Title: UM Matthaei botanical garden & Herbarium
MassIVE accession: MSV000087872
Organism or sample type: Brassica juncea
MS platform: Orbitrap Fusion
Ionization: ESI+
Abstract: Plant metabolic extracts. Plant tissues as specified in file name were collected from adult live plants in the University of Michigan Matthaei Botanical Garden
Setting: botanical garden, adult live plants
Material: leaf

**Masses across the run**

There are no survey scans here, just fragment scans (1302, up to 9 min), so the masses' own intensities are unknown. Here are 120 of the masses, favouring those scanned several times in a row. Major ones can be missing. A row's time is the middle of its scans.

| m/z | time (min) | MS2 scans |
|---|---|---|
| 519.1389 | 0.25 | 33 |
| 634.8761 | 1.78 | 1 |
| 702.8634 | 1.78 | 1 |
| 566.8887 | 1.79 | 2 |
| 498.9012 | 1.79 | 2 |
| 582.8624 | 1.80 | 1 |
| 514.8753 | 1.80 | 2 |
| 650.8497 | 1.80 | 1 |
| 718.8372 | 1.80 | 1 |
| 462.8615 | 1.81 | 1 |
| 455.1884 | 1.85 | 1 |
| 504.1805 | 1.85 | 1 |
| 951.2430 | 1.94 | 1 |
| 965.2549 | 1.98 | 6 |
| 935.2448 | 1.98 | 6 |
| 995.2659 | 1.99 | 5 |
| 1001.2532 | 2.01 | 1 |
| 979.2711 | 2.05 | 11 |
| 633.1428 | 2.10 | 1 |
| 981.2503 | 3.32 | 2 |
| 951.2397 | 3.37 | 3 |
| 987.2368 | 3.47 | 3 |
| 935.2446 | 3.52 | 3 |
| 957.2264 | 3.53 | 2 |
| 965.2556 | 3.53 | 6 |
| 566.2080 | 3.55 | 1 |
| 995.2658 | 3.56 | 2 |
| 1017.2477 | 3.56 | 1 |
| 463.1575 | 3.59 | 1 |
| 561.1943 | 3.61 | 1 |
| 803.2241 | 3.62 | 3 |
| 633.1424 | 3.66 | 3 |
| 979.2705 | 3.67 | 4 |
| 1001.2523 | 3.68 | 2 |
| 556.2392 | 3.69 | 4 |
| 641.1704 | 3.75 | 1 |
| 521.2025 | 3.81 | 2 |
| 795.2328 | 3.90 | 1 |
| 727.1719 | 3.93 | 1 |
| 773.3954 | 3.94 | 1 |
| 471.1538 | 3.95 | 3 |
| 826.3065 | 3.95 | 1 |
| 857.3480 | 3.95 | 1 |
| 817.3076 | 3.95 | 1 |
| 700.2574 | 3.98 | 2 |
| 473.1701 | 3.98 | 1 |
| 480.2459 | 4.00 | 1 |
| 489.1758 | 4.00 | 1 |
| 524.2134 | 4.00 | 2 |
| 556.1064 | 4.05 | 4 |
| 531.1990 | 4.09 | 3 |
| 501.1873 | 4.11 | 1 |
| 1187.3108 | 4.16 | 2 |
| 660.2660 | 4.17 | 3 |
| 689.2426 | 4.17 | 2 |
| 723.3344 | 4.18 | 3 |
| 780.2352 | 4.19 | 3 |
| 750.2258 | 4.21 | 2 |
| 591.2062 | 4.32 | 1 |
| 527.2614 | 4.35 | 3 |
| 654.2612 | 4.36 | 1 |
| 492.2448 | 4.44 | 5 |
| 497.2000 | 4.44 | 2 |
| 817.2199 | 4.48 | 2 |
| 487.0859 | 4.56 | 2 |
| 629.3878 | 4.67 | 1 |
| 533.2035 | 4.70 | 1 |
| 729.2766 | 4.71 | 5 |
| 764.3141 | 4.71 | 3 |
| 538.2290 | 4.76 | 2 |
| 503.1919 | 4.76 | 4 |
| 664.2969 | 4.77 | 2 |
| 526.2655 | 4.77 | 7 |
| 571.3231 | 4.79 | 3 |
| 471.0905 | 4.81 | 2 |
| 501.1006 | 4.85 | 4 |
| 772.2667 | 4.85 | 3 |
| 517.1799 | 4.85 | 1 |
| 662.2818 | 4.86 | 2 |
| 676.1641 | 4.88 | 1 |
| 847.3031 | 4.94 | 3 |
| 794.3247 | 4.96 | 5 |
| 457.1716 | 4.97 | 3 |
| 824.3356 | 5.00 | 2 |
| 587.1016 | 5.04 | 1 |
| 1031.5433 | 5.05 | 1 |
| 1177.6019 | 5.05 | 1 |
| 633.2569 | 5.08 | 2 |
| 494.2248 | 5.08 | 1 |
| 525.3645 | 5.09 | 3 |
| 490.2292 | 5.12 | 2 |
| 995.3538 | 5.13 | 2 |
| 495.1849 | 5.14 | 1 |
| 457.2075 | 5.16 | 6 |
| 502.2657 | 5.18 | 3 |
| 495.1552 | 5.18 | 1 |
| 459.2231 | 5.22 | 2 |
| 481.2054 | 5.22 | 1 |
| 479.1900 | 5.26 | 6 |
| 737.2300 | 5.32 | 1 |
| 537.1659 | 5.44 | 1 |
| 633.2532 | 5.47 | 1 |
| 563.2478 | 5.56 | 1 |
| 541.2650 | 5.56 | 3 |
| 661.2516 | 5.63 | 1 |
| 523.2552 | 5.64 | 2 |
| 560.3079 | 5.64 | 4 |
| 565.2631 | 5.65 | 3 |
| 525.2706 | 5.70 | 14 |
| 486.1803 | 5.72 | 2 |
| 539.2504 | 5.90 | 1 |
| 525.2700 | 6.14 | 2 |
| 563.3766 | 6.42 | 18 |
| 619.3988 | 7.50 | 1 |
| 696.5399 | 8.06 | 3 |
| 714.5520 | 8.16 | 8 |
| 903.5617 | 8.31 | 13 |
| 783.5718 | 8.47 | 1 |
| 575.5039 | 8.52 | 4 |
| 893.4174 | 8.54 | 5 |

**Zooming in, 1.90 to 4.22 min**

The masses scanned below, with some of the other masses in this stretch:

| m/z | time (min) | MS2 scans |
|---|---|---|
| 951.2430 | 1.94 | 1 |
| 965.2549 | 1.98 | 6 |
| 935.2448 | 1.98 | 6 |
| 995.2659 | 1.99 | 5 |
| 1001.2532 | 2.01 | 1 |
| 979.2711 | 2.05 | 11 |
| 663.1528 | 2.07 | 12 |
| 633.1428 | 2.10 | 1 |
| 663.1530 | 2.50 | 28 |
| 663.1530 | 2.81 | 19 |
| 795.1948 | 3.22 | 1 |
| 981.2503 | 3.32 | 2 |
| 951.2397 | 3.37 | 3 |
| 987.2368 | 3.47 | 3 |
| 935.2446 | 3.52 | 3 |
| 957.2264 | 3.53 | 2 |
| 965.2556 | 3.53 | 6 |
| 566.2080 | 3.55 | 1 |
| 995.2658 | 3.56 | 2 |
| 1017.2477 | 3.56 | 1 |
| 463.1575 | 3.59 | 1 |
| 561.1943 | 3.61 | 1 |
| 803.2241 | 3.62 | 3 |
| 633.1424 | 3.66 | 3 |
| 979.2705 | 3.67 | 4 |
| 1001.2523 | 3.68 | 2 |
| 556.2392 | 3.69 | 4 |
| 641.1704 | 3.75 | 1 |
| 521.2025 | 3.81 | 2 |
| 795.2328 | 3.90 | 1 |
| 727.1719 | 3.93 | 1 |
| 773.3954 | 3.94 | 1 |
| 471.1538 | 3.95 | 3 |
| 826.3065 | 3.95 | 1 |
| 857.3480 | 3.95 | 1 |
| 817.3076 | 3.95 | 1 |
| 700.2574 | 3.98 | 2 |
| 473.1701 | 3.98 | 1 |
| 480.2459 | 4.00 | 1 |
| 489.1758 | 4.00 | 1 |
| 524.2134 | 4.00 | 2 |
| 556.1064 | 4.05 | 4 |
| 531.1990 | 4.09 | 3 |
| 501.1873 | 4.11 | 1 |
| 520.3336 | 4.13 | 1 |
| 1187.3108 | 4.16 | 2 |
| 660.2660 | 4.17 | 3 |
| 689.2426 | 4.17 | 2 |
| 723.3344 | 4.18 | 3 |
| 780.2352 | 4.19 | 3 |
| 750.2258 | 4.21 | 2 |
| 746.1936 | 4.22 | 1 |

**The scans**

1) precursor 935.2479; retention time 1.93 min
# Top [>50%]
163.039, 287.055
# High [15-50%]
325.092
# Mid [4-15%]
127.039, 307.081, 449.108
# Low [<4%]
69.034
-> Tentatively O=C(C=Cc1ccc(O)c(O)c1)OC1C(OC2C(Oc3c(-c4ccc(O)cc4)oc4cc(OC5OC(CO)C(O)C(O)C5O)cc(O)c4c3=O)OC(CO)C(O)C2O)OC(CO)C(O)C1O or a related isomer (C42H46O24, [M+H]+). Likely class: Flavonoids.
Chance of each structure for C42H46O24 [M+H]+:
  O=C(C=Cc1ccc(O)c(O)c1)OC1C(OC2C(Oc3c(-c4ccc(O)cc4)oc4cc(OC5OC(CO)C(O)C(O)C5O)cc(O)c4c3=O)OC(CO)C(O)C2O)OC(CO)C(O)C1O: 0.24
  O=C(C=Cc1ccc(O)c(O)c1)OC1C(O)C(CO)OC(OC2C(Oc3c(-c4ccc(O)cc4)oc4cc(OC5OC(CO)C(O)C(O)C5O)cc(O)c4c3=O)OC(CO)C(O)C2O)C1O: 0.06
  O=C(C=Cc1ccc(O)c(O)c1)OCC1OC(OC2C(Oc3c(-c4ccc(O)cc4)oc4cc(OC5OC(CO)C(O)C(O)C5O)cc(O)c4c3=O)OC(CO)C(O)C2O)C(O)C(O)C1O: 0.06
  O=C(C=Cc1ccc(O)c(O)c1)OCC1OC(Oc2c(-c3ccc(O)cc3)oc3cc(OC4OC(CO)C(O)C(O)C4O)cc(O)c3c2=O)C(OC2OC(CO)C(O)C(O)C2O)C(O)C1O: 0.06
  not listed: 0.58
Peaks:
  449.108 = C21H21O11+
  325.092 = C15H17O8+
  307.081 = C15H15O7+
  287.055 = C15H11O6+
  163.039 = C9H7O3+
  127.039 = C6H7O3+

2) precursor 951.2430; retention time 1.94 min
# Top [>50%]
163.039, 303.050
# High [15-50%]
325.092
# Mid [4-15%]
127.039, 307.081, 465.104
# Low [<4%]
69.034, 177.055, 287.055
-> Tentatively O=C(C=Cc1ccc(O)c(O)c1)OCC1OC(OC2C(Oc3c(-c4ccc(O)c(O)c4)oc4cc(OC5OC(CO)C(O)C(O)C5O)cc(O)c4c3=O)OC(CO)C(O)C2O)C(O)C(O)C1O or a related isomer (C42H46O25, [M+H]+). Likely class: Flavonoids.
Chance of each structure for C42H46O25 [M+H]+:
  O=C(C=Cc1ccc(O)c(O)c1)OCC1OC(OC2C(Oc3c(-c4ccc(O)c(O)c4)oc4cc(OC5OC(CO)C(O)C(O)C5O)cc(O)c4c3=O)OC(CO)C(O)C2O)C(O)C(O)C1O: 0.08
  Quercetin 3-(2-caffeoylsophoroside) 7-glucoside, O=C(C=Cc1ccc(O)c(O)c1)OC1C(OC2C(Oc3c(-c4ccc(O)c(O)c4)oc4cc(OC5OC(CO)C(O)C(O)C5O)cc(O)c4c3=O)OC(CO)C(O)C2O)OC(CO)C(O)C1O: 0.08
  O=C(C=Cc1ccc(O)c(O)c1)OCC1OC(Oc2c(-c3ccc(O)c(O)c3)oc3cc(OC4OC(CO)C(O)C(O)C4O)cc(O)c3c2=O)C(OC2OC(CO)C(O)C(O)C2O)C(O)C1O (in silico): 0.04
  not listed: 0.80
Peaks:
  465.104 = C21H21O12+
  325.092 = C15H17O8+
  307.081 = C15H15O7+
  303.050 = C15H11O7+
  163.039 = C9H7O3+
  127.039 = C6H7O3+

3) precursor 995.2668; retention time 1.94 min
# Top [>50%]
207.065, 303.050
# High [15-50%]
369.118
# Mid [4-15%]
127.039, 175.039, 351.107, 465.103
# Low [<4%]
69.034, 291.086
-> Likely formula C44H50O26 ([M+H]+, ion C44H51O26+). Likely class: Flavonoids.
Chance of each structure for C44H50O26 [M+H]+:
  COc1cc(C=CC(=O)OC2C(OC3C(Oc4c(-c5ccc(O)c(O)c5)oc5cc(OC6OC(CO)C(O)C(O)C6O)cc(O)c5c4=O)OC(CO)C(O)C3O)OC(CO)C(O)C2O)cc(OC)c1O: 0.13
  COc1cc(C=CC(=O)OCC2OC(OC3C(Oc4c(-c5ccc(O)c(O)c5)oc5cc(OC6OC(CO)C(O)C(O)C6O)cc(O)c5c4=O)OC(CO)C(O)C3O)C(O)C(O)C2O)cc(OC)c1O: 0.07
  COc1cc(C=CC(=O)OC2C(OCC3OC(Oc4cc(O)c5c(=O)c(OC6OC(CO)C(O)C(O)C6O)c(-c6ccc(O)c(O)c6)oc5c4)C(O)C(O)C3O)OC(CO)C(O)C2O)cc(OC)c1O: 0.06
  COc1cc(C=CC(=O)OCC2OC(OC3C(Oc4c(-c5ccc(O)c(O)c5)oc5cc(O)cc(O)c5c4=O)OC(CO)C(O)C3O)C(OC3OC(CO)C(O)C(O)C3O)C(O)C2O)cc(OC)c1O (in silico): 0.03
  not listed: 0.71
Peaks:
  465.103 = C21H21O12+
  369.118 = C17H21O9+
  351.107 = C17H19O8+
  303.050 = C15H11O7+
  207.065 = C11H11O4+
  175.039 = C10H7O3+
  127.039 = C6H7O3+

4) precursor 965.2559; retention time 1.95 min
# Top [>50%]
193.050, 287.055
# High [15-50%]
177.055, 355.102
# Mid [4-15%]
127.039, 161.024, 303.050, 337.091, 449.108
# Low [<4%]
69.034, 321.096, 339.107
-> Composition C43H49O25+; not identified further. Likely class: Flavonoids.
Peaks:
  449.108 = C21H21O11+
  355.102 = C16H19O9+
  337.091 = C16H17O8+
  303.050 = C15H11O7+
  287.055 = C15H11O6+
  193.050 = C10H9O4+
  177.055 = C10H9O3+
  161.024 = C9H5O3+
  127.039 = C6H7O3+

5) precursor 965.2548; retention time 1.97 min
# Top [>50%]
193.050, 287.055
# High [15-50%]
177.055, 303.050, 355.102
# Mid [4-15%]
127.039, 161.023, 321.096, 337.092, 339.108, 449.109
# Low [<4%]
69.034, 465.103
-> Composition C43H49O25+; not identified further. Likely class: Flavonoids.
Peaks:
  449.109 = C21H21O11+
  355.102 = C16H19O9+
  339.108 = C16H19O8+
  337.092 = C16H17O8+
  321.096 = C16H17O7+
  303.050 = C15H11O7+
  287.055 = C15H11O6+
  193.050 = C10H9O4+
  177.055 = C10H9O3+
  161.023 = C9H5O3+
  127.039 = C6H7O3+

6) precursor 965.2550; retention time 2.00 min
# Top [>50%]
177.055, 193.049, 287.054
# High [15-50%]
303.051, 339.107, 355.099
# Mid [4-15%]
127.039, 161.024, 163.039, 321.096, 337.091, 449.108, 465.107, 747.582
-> Likely formula C43H48O25 ([M+H]+, ion C43H49O25+). Likely class: Flavonoids.
Peaks:
  449.108 = C21H21O11+
  339.107 = C16H19O8+
  337.091 = C16H17O8+
  321.096 = C16H17O7+
  303.051 = C15H11O7+
  287.054 = C15H11O6+
  193.049 = C10H9O4+
  177.055 = C10H9O3+
  163.039 = C9H7O3+
  161.024 = C9H5O3+
  127.039 = C6H7O3+

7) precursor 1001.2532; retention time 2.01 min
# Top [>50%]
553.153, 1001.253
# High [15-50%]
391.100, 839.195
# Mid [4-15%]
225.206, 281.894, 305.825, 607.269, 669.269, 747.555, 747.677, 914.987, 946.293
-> Tentatively COc1cc(C=CC(=O)OC2C(OC3C(Oc4c(-c5ccc(O)cc5)oc5cc(OC6OC(CO)C(O)C(O)C6O)cc(O)c5c4=O)OC(CO)C(O)C3O)OC(CO)C(O)C2O)cc(OC)c1O or a related isomer (C44H50O25, [M+Na]+). Likely class: Flavonoids. This ion alone may not settle the call.
Peaks:
  1001.253 = precursor
  391.100 = C17H20NaO9+

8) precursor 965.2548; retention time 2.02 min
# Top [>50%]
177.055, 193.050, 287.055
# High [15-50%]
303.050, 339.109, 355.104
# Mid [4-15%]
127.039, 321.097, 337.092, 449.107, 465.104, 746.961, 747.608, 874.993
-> Likely formula C43H48O25 ([M+H]+, ion C43H49O25+). Likely class: Flavonoids.
Peaks:
  465.104 = C21H21O12+
  449.107 = C21H21O11+
  355.104 = C16H19O9+
  339.109 = C16H19O8+
  337.092 = C16H17O8+
  321.097 = C16H17O7+
  303.050 = C15H11O7+
  287.055 = C15H11O6+
  193.050 = C10H9O4+
  177.055 = C10H9O3+
  127.039 = C6H7O3+

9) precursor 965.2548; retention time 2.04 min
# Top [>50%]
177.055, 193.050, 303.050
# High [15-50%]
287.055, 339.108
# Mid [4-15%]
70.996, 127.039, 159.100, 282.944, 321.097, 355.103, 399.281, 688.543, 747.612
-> Likely formula C43H48O25 ([M+H]+, ion C43H49O25+). Likely class: Flavonoids.
Peaks:
  355.103 = C16H19O9+
  339.108 = C16H19O8+
  321.097 = C16H17O7+
  303.050 = C15H11O7+
  287.055 = C15H11O6+
  193.050 = C10H9O4+
  177.055 = C10H9O3+
  127.039 = C6H7O3+

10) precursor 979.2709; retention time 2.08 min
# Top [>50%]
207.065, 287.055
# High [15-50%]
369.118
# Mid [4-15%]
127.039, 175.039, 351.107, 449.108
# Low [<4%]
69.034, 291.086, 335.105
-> Comes out with scan 7, and the two masses fit one molecule, C44H50O25, as [M+Na]+ there and [M+H]+ here. Tentatively COc1cc(C=CC(=O)OC2C(OC3C(Oc4c(-c5ccc(O)cc5)oc5cc(OC6OC(CO)C(O)C(O)C6O)cc(O)c5c4=O)OC(CO)C(O)C3O)OC(CO)C(O)C2O)cc(OC)c1O or a related isomer (C44H50O25, [M+H]+). Likely class: Flavonoids.
Chance of each structure for C44H50O25 [M+H]+:
  COc1cc(C=CC(=O)OC2C(OC3C(Oc4c(-c5ccc(O)cc5)oc5cc(OC6OC(CO)C(O)C(O)C6O)cc(O)c5c4=O)OC(CO)C(O)C3O)OC(CO)C(O)C2O)cc(OC)c1O: 0.07
  COc1cc(C=CC(=O)OC2C(Oc3c(-c4ccc(O)cc4)oc4cc(OC5OC(CO)C(O)C(O)C5OC5OC(CO)C(O)C(O)C5O)cc(O)c4c3=O)OC(CO)C(O)C2O)cc(OC)c1O: 0.07
  COc1cc(C=CC(=O)OCC2OC(OC3C(Oc4c(-c5ccc(O)cc5)oc5cc(OC6OC(CO)C(O)C(O)C6O)cc(O)c5c4=O)OC(CO)C(O)C3O)C(O)C(O)C2O)cc(OC)c1O: 0.04
  not listed: 0.82
Peaks:
  449.108 = C21H21O11+
  369.118 = C17H21O9+
  351.107 = C17H19O8+
  287.055 = C15H11O6+
  207.065 = C11H11O4+
  175.039 = C10H7O3+
  127.039 = C6H7O3+

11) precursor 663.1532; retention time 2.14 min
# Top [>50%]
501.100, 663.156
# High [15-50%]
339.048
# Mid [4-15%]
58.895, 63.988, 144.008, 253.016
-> Composition C28H32NaO17+; not identified further.
Chance of each structure for C28H32O17 [M+Na]+:
  COc1c(-c2ccc(OC3OC(CO)C(O)C(O)C3O)c(O)c2)oc2cc(OC3OC(CO)C(O)C(O)C3O)cc(O)c2c1=O: 0.06
  Pedunculosumoside F, O=c1c(CO)c(-c2ccc(OC3OC(CO)C(O)C(O)C3O)c(O)c2)oc2cc(OC3OC(CO)C(O)C(O)C3O)cc(O)c12: 0.04
  not listed: 0.90
Peaks:
  663.156 = precursor
  501.100 = C22H22NaO12+
  339.048 = C16H12NaO7+

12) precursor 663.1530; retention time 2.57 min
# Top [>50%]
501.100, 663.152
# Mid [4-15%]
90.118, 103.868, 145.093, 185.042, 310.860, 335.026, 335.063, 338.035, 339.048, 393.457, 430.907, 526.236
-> Likely formula C28H32O17 ([M+Na]+, ion C28H32NaO17+). Likely class: Flavonoids.
Chance of each structure for C28H32O17 [M+Na]+:
  Isorhamnetin-3,7-di-O-glucoside, COc1cc(-c2oc3cc(OC4OC(CO)C(O)C(O)C4O)cc(O)c3c(=O)c2OC2OC(CO)C(O)C(O)C2O)ccc1O: 0.18
  COc1cc(-c2oc3cc(O)cc(O)c3c(=O)c2OC2OC(CO)C(O)C(O)C2O)ccc1OC1OC(CO)C(O)C(O)C1O: 0.10
  not listed: 0.72
Peaks:
  663.152 = precursor
  501.100 = C22H22NaO12+
  339.048 = C16H12NaO7+
  335.063 = C12H15O11+
  335.026 = C11H11O12+
  185.042 = C6H10NaO5+

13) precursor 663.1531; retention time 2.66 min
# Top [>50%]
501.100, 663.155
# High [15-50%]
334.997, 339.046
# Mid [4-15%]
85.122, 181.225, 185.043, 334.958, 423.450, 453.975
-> Composition C28H32NaO17+; not identified further. Likely class: Flavonoids. This ion alone may not settle the call.
Peaks:
  663.155 = precursor
  501.100 = C22H22NaO12+
  339.046 = C16H12NaO7+
  185.043 = C6H10NaO5+

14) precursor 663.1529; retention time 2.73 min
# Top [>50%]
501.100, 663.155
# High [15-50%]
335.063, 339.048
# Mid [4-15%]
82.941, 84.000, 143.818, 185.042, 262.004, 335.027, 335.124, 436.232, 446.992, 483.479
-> Composition C28H32NaO17+; not identified further. Likely class: Flavonoids. This ion alone may not settle the call.
Peaks:
  663.155 = precursor
  501.100 = C22H22NaO12+
  339.048 = C16H12NaO7+
  335.124 = C19H20NaO4+
  185.042 = C6H10NaO5+

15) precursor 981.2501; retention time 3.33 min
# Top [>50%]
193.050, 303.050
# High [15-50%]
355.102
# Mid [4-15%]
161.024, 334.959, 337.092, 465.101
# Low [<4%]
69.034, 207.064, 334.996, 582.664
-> Likely formula C43H48O26 ([M+H]+, ion C43H49O26+). Likely class: Flavonoids.
Chance of each structure for C43H48O26 [M+H]+:
  COc1cc(C=CC(=O)OC2C(OC3C(Oc4c(-c5ccc(O)c(O)c5)oc5cc(OC6OC(CO)C(O)C(O)C6O)cc(O)c5c4=O)OC(CO)C(O)C3O)OC(CO)C(O)C2O)cc(O)c1O: 0.06
  COc1cc(C=CC(=O)OCC2OC(OC3C(Oc4c(-c5ccc(O)c(O)c5)oc5cc(OC6OC(CO)C(O)C(O)C6O)cc(O)c5c4=O)OC(CO)C(O)C3O)C(O)C(O)C2O)cc(O)c1O: 0.04
  not listed: 0.90
Peaks:
  355.102 = C16H19O9+
  337.092 = C16H17O8+
  303.050 = C15H11O7+
  193.050 = C10H9O4+
  161.024 = C9H5O3+

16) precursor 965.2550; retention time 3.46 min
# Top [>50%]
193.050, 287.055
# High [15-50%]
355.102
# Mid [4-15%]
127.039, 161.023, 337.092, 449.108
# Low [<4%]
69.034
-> Tentatively COc1cc(C=CC(=O)OC2C(OC3C(Oc4c(-c5ccc(O)cc5)oc5cc(OC6OC(CO)C(O)C(O)C6O)cc(O)c5c4=O)OC(CO)C(O)C3O)OC(CO)C(O)C2O)cc(O)c1O or a related isomer (C43H48O25, [M+H]+). Likely class: Flavonoids.
Chance of each structure for C43H48O25 [M+H]+:
  COc1cc(C=CC(=O)OC2C(OC3C(Oc4c(-c5ccc(O)cc5)oc5cc(OC6OC(CO)C(O)C(O)C6O)cc(O)c5c4=O)OC(CO)C(O)C3O)OC(CO)C(O)C2O)cc(O)c1O: 0.11
  not listed: 0.89
Peaks:
  449.108 = C21H21O11+
  355.102 = C16H19O9+
  337.092 = C16H17O8+
  287.055 = C15H11O6+
  193.050 = C10H9O4+
  161.023 = C9H5O3+
  127.039 = C6H7O3+

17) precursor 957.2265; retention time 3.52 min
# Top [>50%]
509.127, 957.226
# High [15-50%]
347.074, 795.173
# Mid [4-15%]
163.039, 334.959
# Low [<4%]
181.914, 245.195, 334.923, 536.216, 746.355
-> Tentatively O=C(C=Cc1ccc(O)c(O)c1)OC1C(OC2C(Oc3c(-c4ccc(O)cc4)oc4cc(OC5OC(CO)C(O)C(O)C5O)cc(O)c4c3=O)OC(CO)C(O)C2O)OC(CO)C(O)C1O or a related isomer (C42H46O24, [M+Na]+). Likely class: Flavonoids.
Chance of each structure for C42H46O24 [M+Na]+:
  O=C(C=Cc1ccc(O)c(O)c1)OC1C(OC2C(Oc3c(-c4ccc(O)cc4)oc4cc(OC5OC(CO)C(O)C(O)C5O)cc(O)c4c3=O)OC(CO)C(O)C2O)OC(CO)C(O)C1O: 0.13
  O=C(C=Cc1ccc(O)c(O)c1)OCC1OC(OC2C(Oc3c(-c4ccc(O)cc4)oc4cc(OC5OC(CO)C(O)C(O)C5O)cc(O)c4c3=O)OC(CO)C(O)C2O)C(O)C(O)C1O: 0.07
  O=C(C=Cc1ccc(O)c(O)c1)OCC1OC(Oc2c(-c3ccc(O)cc3)oc3cc(OC4OC(CO)C(O)C(O)C4O)cc(O)c3c2=O)C(OC2OC(CO)C(O)C(O)C2O)C(O)C1O: 0.05
  not listed: 0.75
Peaks:
  957.226 = precursor
  795.173 = C36H36NaO19+
  347.074 = C15H16NaO8+
  163.039 = C9H7O3+

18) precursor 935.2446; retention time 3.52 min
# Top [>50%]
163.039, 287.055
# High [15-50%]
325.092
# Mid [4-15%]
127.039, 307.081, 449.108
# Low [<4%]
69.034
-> Elutes with scan 17, and the two masses fit one molecule, C42H46O24, as [M+Na]+ there and [M+H]+ here. Tentatively O=C(C=Cc1ccc(O)c(O)c1)OC1C(OC2C(Oc3c(-c4ccc(O)cc4)oc4cc(OC5OC(CO)C(O)C(O)C5O)cc(O)c4c3=O)OC(CO)C(O)C2O)OC(CO)C(O)C1O or a related isomer (C42H46O24, [M+H]+). Likely class: Flavonoids.
Chance of each structure for C42H46O24 [M+H]+:
  O=C(C=Cc1ccc(O)c(O)c1)OC1C(OC2C(Oc3c(-c4ccc(O)cc4)oc4cc(OC5OC(CO)C(O)C(O)C5O)cc(O)c4c3=O)OC(CO)C(O)C2O)OC(CO)C(O)C1O: 0.20
  O=C(C=Cc1ccc(O)c(O)c1)OC1C(O)C(CO)OC(OC2C(Oc3c(-c4ccc(O)cc4)oc4cc(OC5OC(CO)C(O)C(O)C5O)cc(O)c4c3=O)OC(CO)C(O)C2O)C1O: 0.06
  O=C(C=Cc1ccc(O)c(O)c1)OCC1OC(OC2C(Oc3c(-c4ccc(O)cc4)oc4cc(OC5OC(CO)C(O)C(O)C5O)cc(O)c4c3=O)OC(CO)C(O)C2O)C(O)C(O)C1O: 0.06
  O=C(C=Cc1ccc(O)c(O)c1)OCC1OC(Oc2c(-c3ccc(O)cc3)oc3cc(OC4OC(CO)C(O)C(O)C4O)cc(O)c3c2=O)C(OC2OC(CO)C(O)C(O)C2O)C(O)C1O: 0.06
  not listed: 0.62
Peaks:
  449.108 = C21H21O11+
  325.092 = C15H17O8+
  307.081 = C15H15O7+
  287.055 = C15H11O6+
  163.039 = C9H7O3+
  127.039 = C6H7O3+

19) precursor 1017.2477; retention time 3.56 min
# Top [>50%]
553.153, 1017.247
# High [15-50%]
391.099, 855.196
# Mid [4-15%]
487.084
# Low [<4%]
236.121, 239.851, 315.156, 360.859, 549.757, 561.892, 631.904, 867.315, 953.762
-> Best ion formula, uncertain: C44H50NaO26+.

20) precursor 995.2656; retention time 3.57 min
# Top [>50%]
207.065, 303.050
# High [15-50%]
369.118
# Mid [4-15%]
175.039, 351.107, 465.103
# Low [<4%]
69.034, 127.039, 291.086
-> Likely formula C44H50O26 ([M+H]+, ion C44H51O26+). Likely class: Flavonoids.
Chance of each structure for C44H50O26 [M+H]+:
  COc1cc(C=CC(=O)OC2C(OC3C(Oc4c(-c5ccc(O)c(O)c5)oc5cc(OC6OC(CO)C(O)C(O)C6O)cc(O)c5c4=O)OC(CO)C(O)C3O)OC(CO)C(O)C2O)cc(OC)c1O: 0.13
  COc1cc(C=CC(=O)OCC2OC(OC3C(Oc4c(-c5ccc(O)c(O)c5)oc5cc(OC6OC(CO)C(O)C(O)C6O)cc(O)c5c4=O)OC(CO)C(O)C3O)C(O)C(O)C2O)cc(OC)c1O: 0.07
  COc1cc(C=CC(=O)OC2C(OCC3OC(Oc4cc(O)c5c(=O)c(OC6OC(CO)C(O)C(O)C6O)c(-c6ccc(O)c(O)c6)oc5c4)C(O)C(O)C3O)OC(CO)C(O)C2O)cc(OC)c1O: 0.06
  COc1cc(C=CC(=O)OCC2OC(OC3C(Oc4c(-c5ccc(O)c(O)c5)oc5cc(O)cc(O)c5c4=O)OC(CO)C(O)C3O)C(OC3OC(CO)C(O)C(O)C3O)C(O)C2O)cc(OC)c1O (in silico): 0.03
  not listed: 0.71
Peaks:
  465.103 = C21H21O12+
  369.118 = C17H21O9+
  351.107 = C17H19O8+
  303.050 = C15H11O7+
  207.065 = C11H11O4+
  175.039 = C10H7O3+

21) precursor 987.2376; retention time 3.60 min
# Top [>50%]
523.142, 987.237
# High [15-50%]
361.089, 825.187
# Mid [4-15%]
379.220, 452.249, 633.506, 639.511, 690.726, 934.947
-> Appears at about the same time as scan 16, and the two masses fit one molecule, C43H48O25, as [M+H]+ there and [M+Na]+ here. The ion is then C43H48NaO25+.

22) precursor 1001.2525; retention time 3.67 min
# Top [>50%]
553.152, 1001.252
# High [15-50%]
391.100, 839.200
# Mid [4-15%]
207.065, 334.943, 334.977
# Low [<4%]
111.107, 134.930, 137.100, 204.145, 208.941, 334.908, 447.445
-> Likely formula C44H50O25 ([M+Na]+, ion C44H50NaO25+). Likely class: Flavonoids.
Chance of each structure for C44H50O25 [M+Na]+:
  COc1cc(C=CC(=O)OC2C(OC3C(Oc4c(-c5ccc(O)cc5)oc5cc(OC6OC(CO)C(O)C(O)C6O)cc(O)c5c4=O)OC(CO)C(O)C3O)OC(CO)C(O)C2O)cc(OC)c1O: 0.16
  COc1cc(C=CC(=O)OCC2OC(Oc3c(-c4ccc(O)cc4)oc4cc(OC5OC(CO)C(O)C(O)C5O)cc(O)c4c3=O)C(OC3OC(CO)C(O)C(O)C3O)C(O)C2O)cc(OC)c1O: 0.08
  COc1cc(C=CC(=O)OCC2OC(OC3C(Oc4c(-c5ccc(O)cc5)oc5cc(OC6OC(CO)C(O)C(O)C6O)cc(O)c5c4=O)OC(CO)C(O)C3O)C(O)C(O)C2O)cc(OC)c1O: 0.07
  COc1cc(C=CC(=O)OC2C(O)C(CO)OC(OC3C(Oc4c(-c5ccc(O)cc5)oc5cc(OC6OC(CO)C(O)C(O)C6O)cc(O)c5c4=O)OC(CO)C(O)C3O)C2O)cc(OC)c1O: 0.05
  not listed: 0.64
Peaks:
  1001.252 = precursor
  839.200 = C38H40NaO20+
  391.100 = C17H20NaO9+
  207.065 = C11H11O4+

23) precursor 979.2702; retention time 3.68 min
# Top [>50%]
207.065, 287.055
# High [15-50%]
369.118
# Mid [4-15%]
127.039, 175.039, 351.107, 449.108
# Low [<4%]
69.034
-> Comes out with scan 22, and together they fit one molecule, C44H50O25, as [M+Na]+ there and [M+H]+ here. Tentatively COc1cc(C=CC(=O)OC2C(OC3C(Oc4c(-c5ccc(O)cc5)oc5cc(OC6OC(CO)C(O)C(O)C6O)cc(O)c5c4=O)OC(CO)C(O)C3O)OC(CO)C(O)C2O)cc(OC)c1O or a related isomer (C44H50O25, [M+H]+). Likely class: Flavonoids.
Chance of each structure for C44H50O25 [M+H]+:
  COc1cc(C=CC(=O)OC2C(OC3C(Oc4c(-c5ccc(O)cc5)oc5cc(OC6OC(CO)C(O)C(O)C6O)cc(O)c5c4=O)OC(CO)C(O)C3O)OC(CO)C(O)C2O)cc(OC)c1O: 0.05
  COc1cc(C=CC(=O)OC2C(Oc3c(-c4ccc(O)cc4)oc4cc(OC5OC(CO)C(O)C(O)C5OC5OC(CO)C(O)C(O)C5O)cc(O)c4c3=O)OC(CO)C(O)C2O)cc(OC)c1O: 0.05
  COc1cc(C=CC(=O)OCC2OC(OC3C(Oc4c(-c5ccc(O)cc5)oc5cc(OC6OC(CO)C(O)C(O)C6O)cc(O)c5c4=O)OC(CO)C(O)C3O)C(O)C(O)C2O)cc(OC)c1O: 0.04
  not listed: 0.86
Peaks:
  449.108 = C21H21O11+
  369.118 = C17H21O9+
  351.107 = C17H19O8+
  287.055 = C15H11O6+
  207.065 = C11H11O4+
  175.039 = C10H7O3+
  127.039 = C6H7O3+

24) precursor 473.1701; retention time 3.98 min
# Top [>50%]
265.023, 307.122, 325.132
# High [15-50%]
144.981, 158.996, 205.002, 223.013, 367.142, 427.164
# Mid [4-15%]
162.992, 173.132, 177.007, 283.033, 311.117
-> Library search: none. Formula candidates: C19H29N4O8S+, score 0.12. Mass differences fit CH2O2 to 427.164, C6H10O5 to 311.117. Low-mass fragments fit 173.132 C13H17+.

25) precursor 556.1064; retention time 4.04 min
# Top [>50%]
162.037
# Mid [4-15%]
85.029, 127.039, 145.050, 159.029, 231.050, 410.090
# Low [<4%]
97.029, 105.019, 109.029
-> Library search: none. Formula candidates: C30H22NO8S+, score 0.57. If right, neutral C30H21NO8S, [M+H]+. If C30H22NO8S+: fragment formulas: 231.050 C9H11O7+, 162.037 C9H8NS+, 159.029 C6H7O5+, 145.050 C6H9O4+, 127.039 C6H7O3+, 85.029 C4H5O2+.

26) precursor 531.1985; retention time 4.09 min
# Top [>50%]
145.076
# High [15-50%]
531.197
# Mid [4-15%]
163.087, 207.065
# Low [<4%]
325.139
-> Best ion formula, uncertain: C24H33O13+. The selected precursor is its M+2 isotope peak.

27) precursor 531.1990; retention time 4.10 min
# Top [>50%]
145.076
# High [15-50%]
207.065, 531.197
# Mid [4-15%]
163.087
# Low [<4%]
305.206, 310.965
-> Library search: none. Formula candidates: C27H35N2O5S2+, score 0.08. Low-mass fragments fit 145.076 C9H9N2+.

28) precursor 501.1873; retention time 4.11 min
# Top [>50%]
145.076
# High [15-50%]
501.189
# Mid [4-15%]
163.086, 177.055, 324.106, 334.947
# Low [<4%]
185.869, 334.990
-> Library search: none. Formula candidates: C26H33N2O4S2+, score 0.16. Low-mass fragments fit 145.076 C9H9N2+.

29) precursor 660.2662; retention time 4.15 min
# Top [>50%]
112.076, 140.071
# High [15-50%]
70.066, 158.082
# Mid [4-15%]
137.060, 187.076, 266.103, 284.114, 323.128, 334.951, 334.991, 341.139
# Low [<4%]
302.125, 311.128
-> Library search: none. No formula scored well. Low-mass fragments fit 158.082 C7H12NO3+, 112.076 C6H10NO+, 70.066 C4H8N+.

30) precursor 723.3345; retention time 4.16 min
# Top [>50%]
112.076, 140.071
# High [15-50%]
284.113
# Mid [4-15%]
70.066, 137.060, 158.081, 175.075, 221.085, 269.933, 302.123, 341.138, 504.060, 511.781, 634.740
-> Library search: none. Formula candidates: C35H51N2O14+, score 0.10. Low-mass fragments fit 112.076 C6H10NO+, 70.066 C4H8N+.

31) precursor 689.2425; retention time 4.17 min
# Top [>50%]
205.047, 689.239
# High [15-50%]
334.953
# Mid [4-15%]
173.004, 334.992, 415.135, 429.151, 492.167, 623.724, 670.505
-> Best ion formula, uncertain: C32H42NaO15+.
Peaks:
  689.239 = precursor
  429.151 = C21H26NaO8+
  415.135 = C20H24NaO8+
  205.047 = C9H10NaO4+

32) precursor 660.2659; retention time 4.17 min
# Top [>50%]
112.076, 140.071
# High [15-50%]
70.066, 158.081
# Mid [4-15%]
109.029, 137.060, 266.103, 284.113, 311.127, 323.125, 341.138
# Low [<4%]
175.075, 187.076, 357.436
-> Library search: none. Formula candidates: C33H42NO13+, score 0.44. Low-mass fragments fit 112.076 C6H10NO+, 109.029 C6H5O2+, 70.066 C4H8N+.

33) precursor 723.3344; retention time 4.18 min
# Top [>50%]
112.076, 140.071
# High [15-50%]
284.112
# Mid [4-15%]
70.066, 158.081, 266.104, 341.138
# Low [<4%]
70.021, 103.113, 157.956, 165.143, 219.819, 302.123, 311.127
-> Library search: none. Formula candidates: C35H51N2O14+, score 0.14. Low-mass fragments fit 158.081 C7H12NO3+, 112.076 C6H10NO+, 70.066 C4H8N+.

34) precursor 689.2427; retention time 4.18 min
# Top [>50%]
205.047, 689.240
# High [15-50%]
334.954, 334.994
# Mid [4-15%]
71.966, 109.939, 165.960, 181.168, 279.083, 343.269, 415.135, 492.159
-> Likely formula C32H42O15 ([M+Na]+, ion C32H42NaO15+). A better scan would help confirm this.
Peaks:
  689.240 = precursor
  492.159 = C22H29NaO11+•
  415.135 = C20H24NaO8+
  279.083 = C12H16NaO6+
  205.047 = C9H10NaO4+

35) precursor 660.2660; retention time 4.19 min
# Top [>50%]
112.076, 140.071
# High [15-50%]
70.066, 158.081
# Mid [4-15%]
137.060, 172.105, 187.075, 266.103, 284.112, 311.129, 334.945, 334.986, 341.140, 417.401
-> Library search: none. No formula scored well. Low-mass fragments fit 140.071 C7H10NO2+, 112.076 C6H10NO+, 70.066 C4H8N+.

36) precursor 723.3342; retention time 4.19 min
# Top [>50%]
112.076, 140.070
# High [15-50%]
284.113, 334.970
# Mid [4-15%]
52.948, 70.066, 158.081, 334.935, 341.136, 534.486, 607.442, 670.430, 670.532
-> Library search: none. No formula scored well. Low-mass fragments fit 112.076 C6H10NO+, 70.066 C4H8N+.

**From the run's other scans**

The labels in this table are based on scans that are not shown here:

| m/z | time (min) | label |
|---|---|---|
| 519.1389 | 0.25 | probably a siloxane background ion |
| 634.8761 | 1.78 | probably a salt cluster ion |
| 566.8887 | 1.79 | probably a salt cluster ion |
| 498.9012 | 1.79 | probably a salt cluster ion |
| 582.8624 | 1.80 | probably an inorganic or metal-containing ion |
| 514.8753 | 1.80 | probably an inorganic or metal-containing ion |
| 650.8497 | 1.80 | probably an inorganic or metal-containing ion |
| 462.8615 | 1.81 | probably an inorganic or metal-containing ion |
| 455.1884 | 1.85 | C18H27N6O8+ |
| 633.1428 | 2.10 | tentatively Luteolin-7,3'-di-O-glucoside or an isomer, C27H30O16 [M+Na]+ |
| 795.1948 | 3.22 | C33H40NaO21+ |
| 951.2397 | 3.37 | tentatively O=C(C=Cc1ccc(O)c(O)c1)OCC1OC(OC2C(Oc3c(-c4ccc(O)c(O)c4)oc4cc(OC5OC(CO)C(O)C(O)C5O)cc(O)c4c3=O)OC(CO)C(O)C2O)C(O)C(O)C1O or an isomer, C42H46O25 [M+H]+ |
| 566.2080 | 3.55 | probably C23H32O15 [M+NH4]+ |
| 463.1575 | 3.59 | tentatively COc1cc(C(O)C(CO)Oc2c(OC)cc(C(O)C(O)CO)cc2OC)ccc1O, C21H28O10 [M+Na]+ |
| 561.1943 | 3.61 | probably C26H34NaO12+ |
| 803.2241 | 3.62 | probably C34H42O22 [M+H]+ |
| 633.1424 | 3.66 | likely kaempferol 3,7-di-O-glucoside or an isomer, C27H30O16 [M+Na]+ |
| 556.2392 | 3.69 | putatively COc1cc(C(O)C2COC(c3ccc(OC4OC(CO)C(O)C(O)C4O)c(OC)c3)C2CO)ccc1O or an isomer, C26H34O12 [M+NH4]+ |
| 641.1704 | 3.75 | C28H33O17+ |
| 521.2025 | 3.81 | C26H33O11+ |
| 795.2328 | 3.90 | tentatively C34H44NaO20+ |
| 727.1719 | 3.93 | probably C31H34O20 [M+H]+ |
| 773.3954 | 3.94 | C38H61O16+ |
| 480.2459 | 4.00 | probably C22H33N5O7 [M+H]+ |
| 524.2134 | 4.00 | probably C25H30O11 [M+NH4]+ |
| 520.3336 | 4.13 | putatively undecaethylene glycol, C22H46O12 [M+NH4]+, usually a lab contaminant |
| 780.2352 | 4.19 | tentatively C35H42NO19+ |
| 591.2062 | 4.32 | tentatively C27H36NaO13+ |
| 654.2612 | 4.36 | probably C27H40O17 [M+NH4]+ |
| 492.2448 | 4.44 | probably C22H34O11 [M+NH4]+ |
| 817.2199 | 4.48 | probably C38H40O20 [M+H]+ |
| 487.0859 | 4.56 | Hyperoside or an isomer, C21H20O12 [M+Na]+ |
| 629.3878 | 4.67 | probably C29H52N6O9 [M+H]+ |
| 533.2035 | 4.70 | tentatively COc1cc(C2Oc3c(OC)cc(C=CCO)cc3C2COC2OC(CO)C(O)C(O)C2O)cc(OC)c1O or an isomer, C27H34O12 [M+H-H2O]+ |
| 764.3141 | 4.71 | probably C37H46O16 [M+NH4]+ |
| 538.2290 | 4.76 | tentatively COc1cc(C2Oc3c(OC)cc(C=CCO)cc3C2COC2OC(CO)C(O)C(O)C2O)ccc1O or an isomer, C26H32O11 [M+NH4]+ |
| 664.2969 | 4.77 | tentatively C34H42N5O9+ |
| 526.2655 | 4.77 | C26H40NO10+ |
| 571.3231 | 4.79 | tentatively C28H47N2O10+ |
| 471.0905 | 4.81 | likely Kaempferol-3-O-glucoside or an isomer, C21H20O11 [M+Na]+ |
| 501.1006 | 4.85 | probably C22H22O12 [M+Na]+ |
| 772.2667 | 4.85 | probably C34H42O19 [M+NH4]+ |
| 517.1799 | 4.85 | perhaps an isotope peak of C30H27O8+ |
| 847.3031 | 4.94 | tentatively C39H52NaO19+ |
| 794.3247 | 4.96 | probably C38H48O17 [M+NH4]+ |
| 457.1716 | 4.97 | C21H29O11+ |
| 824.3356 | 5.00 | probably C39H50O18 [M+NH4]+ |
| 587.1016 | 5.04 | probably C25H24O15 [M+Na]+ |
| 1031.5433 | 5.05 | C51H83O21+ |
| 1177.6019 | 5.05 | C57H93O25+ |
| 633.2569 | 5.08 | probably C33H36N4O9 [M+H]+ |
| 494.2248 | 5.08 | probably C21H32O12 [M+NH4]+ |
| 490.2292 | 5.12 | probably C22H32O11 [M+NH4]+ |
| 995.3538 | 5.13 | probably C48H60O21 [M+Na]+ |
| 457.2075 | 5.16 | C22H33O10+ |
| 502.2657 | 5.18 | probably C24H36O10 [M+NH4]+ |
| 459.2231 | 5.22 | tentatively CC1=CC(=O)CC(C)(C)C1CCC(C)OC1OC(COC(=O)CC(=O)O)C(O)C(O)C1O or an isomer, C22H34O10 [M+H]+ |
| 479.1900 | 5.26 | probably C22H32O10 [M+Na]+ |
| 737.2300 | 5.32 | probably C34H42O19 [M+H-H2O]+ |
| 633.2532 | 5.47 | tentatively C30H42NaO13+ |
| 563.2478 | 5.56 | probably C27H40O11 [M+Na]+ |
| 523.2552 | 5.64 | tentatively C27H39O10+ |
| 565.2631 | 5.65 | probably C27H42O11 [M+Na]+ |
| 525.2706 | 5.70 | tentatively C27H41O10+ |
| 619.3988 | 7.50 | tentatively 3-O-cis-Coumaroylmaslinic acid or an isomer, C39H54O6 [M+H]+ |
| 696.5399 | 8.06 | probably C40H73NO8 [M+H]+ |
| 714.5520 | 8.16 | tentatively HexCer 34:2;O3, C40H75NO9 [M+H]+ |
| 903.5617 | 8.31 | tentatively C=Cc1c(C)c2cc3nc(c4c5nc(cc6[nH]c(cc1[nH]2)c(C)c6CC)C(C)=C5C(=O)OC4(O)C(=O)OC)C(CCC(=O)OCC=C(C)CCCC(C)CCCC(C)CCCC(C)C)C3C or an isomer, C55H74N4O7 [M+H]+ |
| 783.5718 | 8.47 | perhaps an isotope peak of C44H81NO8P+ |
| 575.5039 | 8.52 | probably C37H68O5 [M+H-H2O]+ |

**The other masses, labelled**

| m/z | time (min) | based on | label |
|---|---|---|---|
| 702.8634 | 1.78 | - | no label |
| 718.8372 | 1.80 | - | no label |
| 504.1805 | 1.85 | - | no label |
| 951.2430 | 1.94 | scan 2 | tentatively O=C(C=Cc1ccc(O)c(O)c1)OCC1OC(OC2C(Oc3c(-c4ccc(O)c(O)c4)oc4cc(OC5OC(CO)C(O)C(O)C5O)cc(O)c4c3=O)OC(CO)C(O)C2O)C(O)C(O)C1O or an isomer, C42H46O25 [M+H]+ |
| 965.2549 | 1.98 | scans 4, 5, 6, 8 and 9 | probably C43H48O25 [M+H]+ |
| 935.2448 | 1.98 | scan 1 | tentatively O=C(C=Cc1ccc(O)c(O)c1)OC1C(OC2C(Oc3c(-c4ccc(O)cc4)oc4cc(OC5OC(CO)C(O)C(O)C5O)cc(O)c4c3=O)OC(CO)C(O)C2O)OC(CO)C(O)C1O or an isomer, C42H46O24 [M+H]+ |
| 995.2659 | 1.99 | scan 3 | probably C44H50O26 [M+H]+ |
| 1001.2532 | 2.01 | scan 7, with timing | probably [M+Na]+ of the molecule that gives 979.2711 (C44H50O25) |
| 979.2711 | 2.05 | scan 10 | tentatively COc1cc(C=CC(=O)OC2C(OC3C(Oc4c(-c5ccc(O)cc5)oc5cc(OC6OC(CO)C(O)C(O)C6O)cc(O)c5c4=O)OC(CO)C(O)C3O)OC(CO)C(O)C2O)cc(OC)c1O or an isomer, C44H50O25 [M+H]+ |
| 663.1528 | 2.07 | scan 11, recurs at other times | C28H32NaO17+ (perhaps background, or a peak's tail) |
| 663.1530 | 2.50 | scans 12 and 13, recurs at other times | probably C28H32O17 [M+Na]+ (perhaps background, or a peak's tail) |
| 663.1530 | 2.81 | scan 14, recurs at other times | probably C28H32NaO17+ (perhaps background, or a peak's tail) |
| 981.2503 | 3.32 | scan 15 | probably C43H48O26 [M+H]+ |
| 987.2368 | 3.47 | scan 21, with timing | probably [M+Na]+ of the molecule that gives 965.2556 (C43H48O25) |
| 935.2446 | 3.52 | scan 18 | tentatively O=C(C=Cc1ccc(O)c(O)c1)OC1C(OC2C(Oc3c(-c4ccc(O)cc4)oc4cc(OC5OC(CO)C(O)C(O)C5O)cc(O)c4c3=O)OC(CO)C(O)C2O)OC(CO)C(O)C1O or an isomer, C42H46O24 [M+H]+ |
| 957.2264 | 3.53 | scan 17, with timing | probably [M+Na]+ of the molecule that gives 935.2446 (C42H46O24) |
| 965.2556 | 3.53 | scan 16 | tentatively COc1cc(C=CC(=O)OC2C(OC3C(Oc4c(-c5ccc(O)cc5)oc5cc(OC6OC(CO)C(O)C(O)C6O)cc(O)c5c4=O)OC(CO)C(O)C3O)OC(CO)C(O)C2O)cc(O)c1O or an isomer, C43H48O25 [M+H]+ |
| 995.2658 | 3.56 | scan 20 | probably C44H50O26 [M+H]+ |
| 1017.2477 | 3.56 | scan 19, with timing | probably [M+Na]+ of the molecule that gives 995.2658 (C44H50O26) |
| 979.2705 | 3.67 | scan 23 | tentatively COc1cc(C=CC(=O)OC2C(OC3C(Oc4c(-c5ccc(O)cc5)oc5cc(OC6OC(CO)C(O)C(O)C6O)cc(O)c5c4=O)OC(CO)C(O)C3O)OC(CO)C(O)C2O)cc(OC)c1O or an isomer, C44H50O25 [M+H]+ |
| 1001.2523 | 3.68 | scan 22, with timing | probably [M+Na]+ of the molecule that gives 979.2705 (C44H50O25) |
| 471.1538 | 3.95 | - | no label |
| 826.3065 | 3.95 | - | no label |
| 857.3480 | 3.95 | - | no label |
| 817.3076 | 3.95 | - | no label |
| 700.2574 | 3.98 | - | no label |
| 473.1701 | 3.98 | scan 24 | no label |
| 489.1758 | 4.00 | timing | probably [M+H-H2O]+ of the molecule that gives 524.2134 (C25H30O11) |
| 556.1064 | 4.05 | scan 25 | no label |
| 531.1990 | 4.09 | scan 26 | perhaps an isotope peak of C24H33O13+ |
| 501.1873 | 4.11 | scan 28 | no label |
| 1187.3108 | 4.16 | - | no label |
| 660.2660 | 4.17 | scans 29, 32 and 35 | no label |
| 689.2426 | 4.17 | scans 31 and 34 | probably C32H42O15 [M+Na]+ |
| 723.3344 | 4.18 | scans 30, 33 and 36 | no label |
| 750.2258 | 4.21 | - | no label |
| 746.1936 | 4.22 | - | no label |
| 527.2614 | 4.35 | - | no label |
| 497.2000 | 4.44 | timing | probably [M+Na]+ of the molecule that gives 492.2448 (C22H34O11) |
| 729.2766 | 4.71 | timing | probably [M+H-H2O]+ of the molecule that gives 764.3141 (C37H46O16) |
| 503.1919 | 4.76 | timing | probably [M+H-H2O]+ of the molecule that gives 538.2290 (C26H32O11) |
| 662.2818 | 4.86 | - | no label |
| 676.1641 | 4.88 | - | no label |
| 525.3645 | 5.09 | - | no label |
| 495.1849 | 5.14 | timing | probably [M+Na]+ of the molecule that gives 490.2292 (C22H32O11) |
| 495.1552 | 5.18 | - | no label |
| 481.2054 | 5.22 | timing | probably [M+Na]+ of the molecule that gives 459.2231 (C22H34O10) |
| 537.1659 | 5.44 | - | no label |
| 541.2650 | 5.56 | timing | probably [M+H]+ of the molecule that gives 563.2478 (C27H40O11) |
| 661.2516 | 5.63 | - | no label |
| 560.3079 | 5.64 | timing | probably [M+NH4]+ of the molecule that gives 565.2631 (C27H42O11) |
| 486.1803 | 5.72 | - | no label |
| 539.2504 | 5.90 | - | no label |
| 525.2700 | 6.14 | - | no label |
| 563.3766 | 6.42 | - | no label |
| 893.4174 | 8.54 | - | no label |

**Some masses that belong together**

- At 2.05 min, 2 masses probably come from one molecule, tentatively COc1cc(C=CC(=O)OC2C(OC3C(Oc4c(-c5ccc(O)cc5)oc5cc(OC6OC(CO)C(O)C(O)C6O)cc(O)c5c4=O)OC(CO)C(O)C3O)OC(CO)C(O)C2O)cc(OC)c1O or an isomer (C44H50O25): 979.2711 [M+H]+ and 1001.2532 [M+Na]+.
- At 3.52 min, 2 masses probably come from one molecule, tentatively O=C(C=Cc1ccc(O)c(O)c1)OC1C(OC2C(Oc3c(-c4ccc(O)cc4)oc4cc(OC5OC(CO)C(O)C(O)C5O)cc(O)c4c3=O)OC(CO)C(O)C2O)OC(CO)C(O)C1O or an isomer (C42H46O24): 935.2446 [M+H]+ and 957.2264 [M+Na]+.
- At 3.53 min, 2 masses probably come from one molecule, tentatively COc1cc(C=CC(=O)OC2C(OC3C(Oc4c(-c5ccc(O)cc5)oc5cc(OC6OC(CO)C(O)C(O)C6O)cc(O)c5c4=O)OC(CO)C(O)C3O)OC(CO)C(O)C2O)cc(O)c1O or an isomer (C43H48O25): 965.2556 [M+H]+ and 987.2368 [M+Na]+.
- At 3.56 min, 2 masses probably come from one molecule, C44H50O26: 995.2658 [M+H]+ and 1017.2477 [M+Na]+.
- At 3.67 min, 2 masses probably come from one molecule, tentatively COc1cc(C=CC(=O)OC2C(OC3C(Oc4c(-c5ccc(O)cc5)oc5cc(OC6OC(CO)C(O)C(O)C6O)cc(O)c5c4=O)OC(CO)C(O)C3O)OC(CO)C(O)C2O)cc(OC)c1O or an isomer (C44H50O25): 979.2705 [M+H]+ and 1001.2523 [M+Na]+.
- At 4.00 min, 2 masses probably come from one molecule, C25H30O11: 524.2134 [M+NH4]+ and 489.1758 [M+H-H2O]+.
- At 4.44 min, 2 masses probably come from one molecule, C22H34O11: 492.2448 [M+NH4]+ and 497.2000 [M+Na]+.
- At 4.71 min, 2 masses probably come from one molecule, C37H46O16: 764.3141 [M+NH4]+ and 729.2766 [M+H-H2O]+.
- At 4.76 min, 2 masses probably come from one molecule, tentatively COc1cc(C2Oc3c(OC)cc(C=CCO)cc3C2COC2OC(CO)C(O)C(O)C2O)ccc1O or an isomer (C26H32O11): 538.2290 [M+NH4]+ and 503.1919 [M+H-H2O]+.
- At 5.12 min, 2 masses probably come from one molecule, C22H32O11: 490.2292 [M+NH4]+ and 495.1849 [M+Na]+.
- At 5.22 min, 2 masses probably come from one molecule, tentatively CC1=CC(=O)CC(C)(C)C1CCC(C)OC1OC(COC(=O)CC(=O)O)C(O)C(O)C1O or an isomer (C22H34O10): 459.2231 [M+H]+ and 481.2054 [M+Na]+.
- At 5.56 min, 2 masses probably come from one molecule, C27H40O11: 563.2478 [M+Na]+ and 541.2650 [M+H]+.
- At 5.65 min, 2 masses probably come from one molecule, C27H42O11: 565.2631 [M+Na]+ and 560.3079 [M+NH4]+.